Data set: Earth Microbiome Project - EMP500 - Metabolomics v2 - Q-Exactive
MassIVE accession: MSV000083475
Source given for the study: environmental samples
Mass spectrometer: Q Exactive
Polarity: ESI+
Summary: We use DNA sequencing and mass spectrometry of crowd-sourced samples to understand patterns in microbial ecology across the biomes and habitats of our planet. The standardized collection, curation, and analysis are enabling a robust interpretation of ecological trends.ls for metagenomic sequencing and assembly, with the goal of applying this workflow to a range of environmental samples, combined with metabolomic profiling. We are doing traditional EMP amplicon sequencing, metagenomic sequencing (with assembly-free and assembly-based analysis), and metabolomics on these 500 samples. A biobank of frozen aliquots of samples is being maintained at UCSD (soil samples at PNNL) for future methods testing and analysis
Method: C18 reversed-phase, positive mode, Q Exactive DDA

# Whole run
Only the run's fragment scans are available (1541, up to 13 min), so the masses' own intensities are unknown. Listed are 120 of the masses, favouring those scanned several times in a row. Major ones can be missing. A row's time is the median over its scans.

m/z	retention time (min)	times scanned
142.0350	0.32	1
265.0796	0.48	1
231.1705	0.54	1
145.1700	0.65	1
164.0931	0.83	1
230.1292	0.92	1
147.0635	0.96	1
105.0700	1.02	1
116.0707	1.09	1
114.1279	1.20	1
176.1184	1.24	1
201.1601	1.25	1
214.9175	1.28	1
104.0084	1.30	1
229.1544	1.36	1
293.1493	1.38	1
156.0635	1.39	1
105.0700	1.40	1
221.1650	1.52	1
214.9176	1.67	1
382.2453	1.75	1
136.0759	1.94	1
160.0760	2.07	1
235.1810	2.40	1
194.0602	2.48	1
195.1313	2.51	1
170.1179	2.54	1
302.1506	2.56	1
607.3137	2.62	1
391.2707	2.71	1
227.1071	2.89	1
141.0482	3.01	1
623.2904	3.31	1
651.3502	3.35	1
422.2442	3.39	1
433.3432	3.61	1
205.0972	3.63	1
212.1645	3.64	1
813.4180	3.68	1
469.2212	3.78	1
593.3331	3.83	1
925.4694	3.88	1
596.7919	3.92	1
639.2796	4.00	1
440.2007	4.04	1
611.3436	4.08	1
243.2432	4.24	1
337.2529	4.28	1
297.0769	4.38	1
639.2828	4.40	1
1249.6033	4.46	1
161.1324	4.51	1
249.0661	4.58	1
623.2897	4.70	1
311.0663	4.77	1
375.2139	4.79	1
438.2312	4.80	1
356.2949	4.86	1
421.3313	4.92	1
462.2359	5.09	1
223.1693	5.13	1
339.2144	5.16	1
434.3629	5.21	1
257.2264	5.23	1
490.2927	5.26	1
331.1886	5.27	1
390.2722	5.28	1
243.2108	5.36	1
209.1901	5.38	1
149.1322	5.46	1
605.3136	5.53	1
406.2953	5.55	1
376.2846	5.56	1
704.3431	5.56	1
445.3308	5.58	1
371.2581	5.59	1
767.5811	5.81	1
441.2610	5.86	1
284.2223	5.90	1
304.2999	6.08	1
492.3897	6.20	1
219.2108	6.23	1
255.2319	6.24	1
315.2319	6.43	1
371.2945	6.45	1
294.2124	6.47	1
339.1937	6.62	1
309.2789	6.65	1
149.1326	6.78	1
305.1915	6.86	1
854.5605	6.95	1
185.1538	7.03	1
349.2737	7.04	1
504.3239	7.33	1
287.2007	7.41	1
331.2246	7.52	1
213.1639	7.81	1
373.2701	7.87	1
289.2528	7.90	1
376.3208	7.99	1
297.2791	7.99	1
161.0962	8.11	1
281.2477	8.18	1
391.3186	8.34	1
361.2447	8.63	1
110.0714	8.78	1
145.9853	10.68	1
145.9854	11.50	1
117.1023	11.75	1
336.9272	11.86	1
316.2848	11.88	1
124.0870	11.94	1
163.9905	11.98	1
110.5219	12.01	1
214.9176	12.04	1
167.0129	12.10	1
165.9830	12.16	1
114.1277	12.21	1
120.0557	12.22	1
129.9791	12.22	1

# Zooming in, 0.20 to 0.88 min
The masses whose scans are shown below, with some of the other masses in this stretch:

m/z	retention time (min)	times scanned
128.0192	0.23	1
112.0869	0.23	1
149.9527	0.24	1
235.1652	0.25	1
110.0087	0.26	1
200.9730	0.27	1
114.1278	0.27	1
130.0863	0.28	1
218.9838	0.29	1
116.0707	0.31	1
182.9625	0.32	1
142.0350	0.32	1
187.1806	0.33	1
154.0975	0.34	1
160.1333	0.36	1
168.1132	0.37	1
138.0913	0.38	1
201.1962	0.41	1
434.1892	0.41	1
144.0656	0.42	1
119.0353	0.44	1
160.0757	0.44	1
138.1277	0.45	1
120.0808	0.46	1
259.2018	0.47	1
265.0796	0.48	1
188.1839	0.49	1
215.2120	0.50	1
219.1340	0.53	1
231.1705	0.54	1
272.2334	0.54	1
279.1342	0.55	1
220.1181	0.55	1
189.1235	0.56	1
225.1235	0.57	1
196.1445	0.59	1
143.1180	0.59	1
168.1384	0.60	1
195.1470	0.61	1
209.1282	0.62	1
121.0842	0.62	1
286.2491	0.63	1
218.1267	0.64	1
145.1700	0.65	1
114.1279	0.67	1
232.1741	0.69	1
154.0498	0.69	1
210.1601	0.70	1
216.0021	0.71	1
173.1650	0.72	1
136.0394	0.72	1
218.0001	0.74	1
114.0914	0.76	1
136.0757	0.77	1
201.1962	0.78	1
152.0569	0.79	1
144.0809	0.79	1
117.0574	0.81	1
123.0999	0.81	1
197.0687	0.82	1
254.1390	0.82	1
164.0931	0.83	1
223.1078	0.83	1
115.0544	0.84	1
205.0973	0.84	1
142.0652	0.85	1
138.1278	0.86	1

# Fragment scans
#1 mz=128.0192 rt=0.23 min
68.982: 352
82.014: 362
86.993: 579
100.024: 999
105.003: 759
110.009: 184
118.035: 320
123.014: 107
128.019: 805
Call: Reads as magnesium adduct ion (MgC3H6NO3+).

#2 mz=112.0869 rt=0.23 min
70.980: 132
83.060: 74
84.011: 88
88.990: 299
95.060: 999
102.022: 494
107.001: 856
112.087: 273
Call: [M+H]+ of C5H9N3; best candidate, uncertain: Histamine, NCCc1c[nH]cn1. Much of the strong signal is not assigned to this ion.

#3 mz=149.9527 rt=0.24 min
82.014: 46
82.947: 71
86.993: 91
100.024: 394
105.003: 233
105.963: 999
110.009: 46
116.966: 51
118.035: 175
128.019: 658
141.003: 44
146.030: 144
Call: Reads as inorganic or metal-containing ion. This scan alone may not settle the call.

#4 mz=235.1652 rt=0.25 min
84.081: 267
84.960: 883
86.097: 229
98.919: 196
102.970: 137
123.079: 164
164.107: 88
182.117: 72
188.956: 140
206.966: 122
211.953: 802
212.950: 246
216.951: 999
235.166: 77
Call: Ion formula C10H23N2O4+; adduct and structure open. This scan alone may not settle the call. Much of the strong signal is not assigned to this ion.

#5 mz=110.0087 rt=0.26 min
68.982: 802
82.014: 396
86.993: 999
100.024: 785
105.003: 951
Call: Reads as magnesium adduct ion (MgC3H4NO2+).

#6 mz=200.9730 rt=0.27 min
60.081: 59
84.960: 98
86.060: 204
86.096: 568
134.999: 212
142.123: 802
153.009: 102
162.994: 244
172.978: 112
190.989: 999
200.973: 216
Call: Reads as calcium adduct ion (CaC8H3NO3+). This scan alone may not settle the call.

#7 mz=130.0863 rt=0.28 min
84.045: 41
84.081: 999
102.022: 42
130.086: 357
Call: [M+H]+ of C6H11NO2; best candidate, uncertain: Pipecolic acid, O=C(O)C1CCCCN1.
Fragment ions:
  84.045 C4H6NO+
  84.081 C5H10N+
  130.086 precursor
Possible structures for C6H11NO2 [M+H]+ (probability):
  Pipecolic acid, O=C(O)C1CCCCN1: 61%
  something else: 39%

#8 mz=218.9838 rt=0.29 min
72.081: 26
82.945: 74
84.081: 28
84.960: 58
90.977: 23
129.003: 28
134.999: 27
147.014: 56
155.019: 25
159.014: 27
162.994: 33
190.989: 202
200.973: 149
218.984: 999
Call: Reads as inorganic or metal-containing ion. This scan alone may not settle the call.

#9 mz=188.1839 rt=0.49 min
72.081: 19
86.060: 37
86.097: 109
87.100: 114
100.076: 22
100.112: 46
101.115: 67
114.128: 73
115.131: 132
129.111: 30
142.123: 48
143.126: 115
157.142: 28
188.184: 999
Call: Ion formula C10H23N2O+; adduct and structure open. What was isolated is the M+1 isotope of that ion.

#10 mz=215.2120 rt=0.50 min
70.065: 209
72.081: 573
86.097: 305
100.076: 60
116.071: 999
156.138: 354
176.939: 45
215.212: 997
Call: Tentative composition C12H27N2O+.
Fragment ions:
  70.065 C4H8N+
  72.081 C4H10N+
  86.097 C5H12N+
  100.076 C5H10NO+
  156.138 C9H18NO+
  215.212 precursor
Possible structures for C12H27N2O [M]+ (probability):
  CC(C)C(=O)NCCCCC[N+](C)(C)C (in silico): 8%
  CCCC(=O)NCCCCC[N+](C)(C)C (in silico): 8%
  something else: 84%

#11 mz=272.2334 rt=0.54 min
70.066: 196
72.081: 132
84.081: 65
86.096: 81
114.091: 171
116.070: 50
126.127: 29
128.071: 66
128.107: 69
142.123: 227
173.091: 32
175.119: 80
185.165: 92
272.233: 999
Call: C14H30N3O2+; most likely C14H29N3O2 as [M+H]+. No structure assigned.
Fragment ions:
  70.066 C4H8N+
  72.081 C4H10N+
  84.081 C5H10N+
  86.096 C5H12N+
  114.091 C6H12NO+
  116.070 C5H10NO2+
  126.127 C8H16N+
  128.071 C6H10NO2+
  128.107 C7H14NO+
  142.123 C8H16NO+
  185.165 C10H21N2O+
  272.233 precursor
Possible structures for C14H29N3O2 [M+H]+ (probability):
  CCCC(=O)NCCCCNCCCCNC(C)=O (in silico): 17%
  something else: 83%

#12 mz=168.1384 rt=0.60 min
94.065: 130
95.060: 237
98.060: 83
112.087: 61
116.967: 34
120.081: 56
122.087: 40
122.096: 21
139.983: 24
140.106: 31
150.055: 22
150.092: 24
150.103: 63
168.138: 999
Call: Tentative composition C10H18NO+. Possibly formed in the source.

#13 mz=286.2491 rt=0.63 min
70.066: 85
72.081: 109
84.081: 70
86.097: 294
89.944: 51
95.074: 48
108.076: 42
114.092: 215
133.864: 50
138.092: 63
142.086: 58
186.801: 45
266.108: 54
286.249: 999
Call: Tentative composition C15H32N3O2+.
Fragment ions:
  70.066 C4H8N+
  72.081 C4H10N+
  84.081 C5H10N+
  86.097 C5H12N+
  114.092 C6H12NO+
  138.092 C8H12NO+
  142.086 C7H12NO2+
  286.249 precursor

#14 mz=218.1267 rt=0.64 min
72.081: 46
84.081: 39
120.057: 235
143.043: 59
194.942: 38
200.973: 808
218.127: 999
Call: Ion formula C10H17N3NaO+; adduct and structure open. Another ion of the same compound would help confirm this.

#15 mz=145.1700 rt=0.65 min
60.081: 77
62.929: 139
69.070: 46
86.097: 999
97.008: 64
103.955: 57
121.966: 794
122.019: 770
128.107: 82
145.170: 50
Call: Ion formula C8H21N2+; adduct and structure open. Much of the strong signal is not assigned to this ion.

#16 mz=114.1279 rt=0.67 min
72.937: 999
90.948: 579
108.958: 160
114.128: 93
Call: Tentative composition C7H16N+. Much of the strong signal is not assigned to this ion.

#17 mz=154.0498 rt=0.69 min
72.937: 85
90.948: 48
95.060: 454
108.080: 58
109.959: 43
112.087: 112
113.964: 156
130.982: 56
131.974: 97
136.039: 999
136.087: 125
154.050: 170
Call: [M+H]+ of C7H7NO3; best candidate, uncertain: 5-Aminosalicylic acid, Nc1ccc(O)c(C(=O)O)c1.
Fragment ions:
  136.039 C7H6NO2+
  154.050 precursor
Possible structures for C7H7NO3 [M+H]+ (probability):
  5-Aminosalicylic acid, Nc1ccc(O)c(C(=O)O)c1: 58%
  2-Amino-5-hydroxybenzoic acid, Nc1ccc(O)cc1C(=O)O: 5%
  something else: 37%

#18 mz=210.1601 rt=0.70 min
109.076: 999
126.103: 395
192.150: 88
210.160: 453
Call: C11H20N3O+; most likely C11H19N3O as [M+H]+. No structure assigned. Class: Fatty Acyls.
Fragment ions:
  109.076 C6H9N2+
  126.103 C6H12N3+
  192.150 C11H18N3+
  210.160 precursor

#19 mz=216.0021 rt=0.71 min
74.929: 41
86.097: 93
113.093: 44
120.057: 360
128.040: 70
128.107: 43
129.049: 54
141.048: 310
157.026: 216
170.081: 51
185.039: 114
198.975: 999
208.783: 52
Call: Tentative composition C8H11BrNO+. Another ion of the same compound would help confirm this.
Fragment ions:
  120.057 C8H8O+•
  198.975 C8H8BrO+

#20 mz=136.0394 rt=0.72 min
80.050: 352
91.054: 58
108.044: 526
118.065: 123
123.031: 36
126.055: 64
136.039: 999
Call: Appears at about the same time as scan 17, and the two masses fit one molecule, C7H7NO3, as [M+H]+ there and [M+H-H2O]+ here. The ion is then C7H6NO2+.
Fragment ions:
  80.050 C5H6N+
  108.044 C6H6NO+
  136.039 precursor

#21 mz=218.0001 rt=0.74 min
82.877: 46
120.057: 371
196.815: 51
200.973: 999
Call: Reads as inorganic or metal-containing ion.

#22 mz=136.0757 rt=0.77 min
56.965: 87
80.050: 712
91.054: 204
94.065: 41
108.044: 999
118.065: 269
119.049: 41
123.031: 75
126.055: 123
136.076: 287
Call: Ion formula C8H10NO+; adduct and structure open.
Fragment ions:
  80.050 C5H6N+
  91.054 C7H7+
  94.065 C6H8N+
  108.044 C6H6NO+
  118.065 C8H8N+
  119.049 C8H7O+
  136.076 precursor

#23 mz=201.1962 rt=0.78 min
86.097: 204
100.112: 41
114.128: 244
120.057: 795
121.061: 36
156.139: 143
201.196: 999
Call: C11H25N2O+; most likely C11H24N2O as [M+H]+. No structure assigned.

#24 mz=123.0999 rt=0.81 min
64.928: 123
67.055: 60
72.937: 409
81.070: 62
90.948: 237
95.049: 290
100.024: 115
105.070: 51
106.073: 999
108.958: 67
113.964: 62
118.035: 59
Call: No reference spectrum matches. No formula scored well. Neutral losses: NH3 to 106.073.

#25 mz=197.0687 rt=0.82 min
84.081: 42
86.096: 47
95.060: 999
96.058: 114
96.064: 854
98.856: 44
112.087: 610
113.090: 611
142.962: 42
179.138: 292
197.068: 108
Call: Ion formula C10H10N2NaO+; adduct and structure open. Another ion of the same compound would help confirm this. Much of the strong signal is not assigned to this ion.

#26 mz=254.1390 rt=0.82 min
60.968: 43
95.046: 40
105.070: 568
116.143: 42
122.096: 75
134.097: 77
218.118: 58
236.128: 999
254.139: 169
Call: C13H20NO4+; most likely C13H19NO4 as [M+H]+. No structure assigned.
Fragment ions:
  105.070 C8H9+
  122.096 C8H12N+
  134.097 C9H12N+
  218.118 C13H16NO2+
  236.128 C13H18NO3+
  254.139 precursor

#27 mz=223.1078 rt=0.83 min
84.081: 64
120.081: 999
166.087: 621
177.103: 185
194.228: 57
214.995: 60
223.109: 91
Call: [M+H]+ of C11H14N2O3: Glycyl-phenylalanine, NCC(=O)NC(Cc1ccccc1)C(=O)O, or an isomer much like it.
Fragment ions:
  84.081 C5H10N+
  120.081 C8H10N+
  166.087 C9H12NO2+
  177.103 C10H13N2O+
  223.109 precursor

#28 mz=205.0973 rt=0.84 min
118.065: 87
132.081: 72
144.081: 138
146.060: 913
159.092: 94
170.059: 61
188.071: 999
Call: Level 2: Tryptophan | C11H12N2O2 | [M+H]+ | NC(Cc1c[nH]c2ccccc12)C(=O)O Alternative with the same formula: O=C(O)CNCc1c[nH]c2ccccc12.
Fragment ions:
  118.065 C8H8N+
  132.081 C9H10N+
  144.081 C10H10N+
  146.060 C9H8NO+
  159.092 C10H11N2+
  170.059 C11H8NO+
  188.071 C11H10NO2+

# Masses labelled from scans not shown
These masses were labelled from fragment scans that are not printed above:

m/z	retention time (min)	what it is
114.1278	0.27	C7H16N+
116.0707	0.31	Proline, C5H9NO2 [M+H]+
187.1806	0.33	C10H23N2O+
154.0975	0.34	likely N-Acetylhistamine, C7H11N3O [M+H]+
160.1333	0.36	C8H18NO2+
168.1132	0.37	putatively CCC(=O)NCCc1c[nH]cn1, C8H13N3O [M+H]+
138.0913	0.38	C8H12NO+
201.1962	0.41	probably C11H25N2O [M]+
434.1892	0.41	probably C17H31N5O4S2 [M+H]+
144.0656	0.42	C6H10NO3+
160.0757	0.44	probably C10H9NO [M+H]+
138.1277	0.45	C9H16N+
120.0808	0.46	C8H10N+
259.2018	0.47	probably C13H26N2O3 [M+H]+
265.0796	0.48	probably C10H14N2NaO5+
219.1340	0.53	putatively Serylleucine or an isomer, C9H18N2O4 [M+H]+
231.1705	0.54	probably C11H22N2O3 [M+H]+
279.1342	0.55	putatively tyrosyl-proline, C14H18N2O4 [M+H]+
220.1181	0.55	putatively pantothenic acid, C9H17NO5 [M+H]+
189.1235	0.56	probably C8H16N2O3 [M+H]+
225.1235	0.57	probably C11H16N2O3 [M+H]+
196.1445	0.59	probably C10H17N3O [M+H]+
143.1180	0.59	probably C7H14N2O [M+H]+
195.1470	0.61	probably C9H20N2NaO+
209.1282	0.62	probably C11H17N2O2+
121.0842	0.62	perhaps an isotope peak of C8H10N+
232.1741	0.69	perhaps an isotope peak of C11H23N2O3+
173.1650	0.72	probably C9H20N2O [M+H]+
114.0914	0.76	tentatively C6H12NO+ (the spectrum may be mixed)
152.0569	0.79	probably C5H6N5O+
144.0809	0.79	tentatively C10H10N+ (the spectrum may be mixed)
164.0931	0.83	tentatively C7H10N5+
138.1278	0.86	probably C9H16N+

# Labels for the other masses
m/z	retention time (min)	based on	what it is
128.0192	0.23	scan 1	probably a magnesium adduct ion
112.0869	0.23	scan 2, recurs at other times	tentatively Histamine, C5H9N3 [M+H]+ (the spectrum may be mixed) (perhaps background, or a peak's tail)
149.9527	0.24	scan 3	probably an inorganic or metal-containing ion
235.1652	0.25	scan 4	probably C10H23N2O4+ (the spectrum may be mixed)
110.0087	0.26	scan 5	probably a magnesium adduct ion
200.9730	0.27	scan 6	probably a calcium adduct ion
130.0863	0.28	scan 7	tentatively Pipecolic acid, C6H11NO2 [M+H]+
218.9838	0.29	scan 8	probably an inorganic or metal-containing ion
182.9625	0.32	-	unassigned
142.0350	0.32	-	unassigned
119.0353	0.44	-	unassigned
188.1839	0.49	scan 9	perhaps an isotope peak of C10H23N2O+
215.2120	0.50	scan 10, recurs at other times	tentatively C12H27N2O+ (perhaps background, or a peak's tail)
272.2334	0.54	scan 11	probably C14H29N3O2 [M+H]+
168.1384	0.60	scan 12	tentatively C10H18NO+
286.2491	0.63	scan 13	tentatively C15H32N3O2+
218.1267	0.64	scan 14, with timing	probably [M+Na]+ of the molecule that gives 196.1445 (C10H17N3O)
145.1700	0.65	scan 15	probably C8H21N2+ (the spectrum may be mixed)
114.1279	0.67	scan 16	tentatively C7H16N+ (the spectrum may be mixed)
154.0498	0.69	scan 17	tentatively 5-Aminosalicylic acid, C7H7NO3 [M+H]+
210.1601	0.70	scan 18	probably C11H19N3O [M+H]+
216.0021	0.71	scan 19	tentatively C8H11BrNO+
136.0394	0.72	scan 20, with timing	probably [M+H-H2O]+ of the molecule that gives 154.0498 (tentatively 5-Aminosalicylic acid)
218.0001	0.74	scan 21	probably an inorganic or metal-containing ion
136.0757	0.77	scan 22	C8H10NO+
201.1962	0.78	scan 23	probably C11H24N2O [M+H]+
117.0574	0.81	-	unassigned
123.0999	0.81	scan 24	unassigned
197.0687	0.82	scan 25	probably C10H10N2NaO+ (the spectrum may be mixed)
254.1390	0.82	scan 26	probably C13H19NO4 [M+H]+
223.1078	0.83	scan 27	Glycyl-phenylalanine or an isomer, C11H14N2O3 [M+H]+
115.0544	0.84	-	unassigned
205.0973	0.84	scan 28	putatively Tryptophan or an isomer, C11H12N2O2 [M+H]+
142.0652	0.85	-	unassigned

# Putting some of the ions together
- At 0.59 min, 2 masses probably come from one molecule, C10H17N3O: 196.1445 [M+H]+ and 218.1267 [M+Na]+.
- At 0.69 min, 2 masses probably come from one molecule, tentatively 5-Aminosalicylic acid (C7H7NO3): 154.0498 [M+H]+ and 136.0394 [M+H-H2O]+.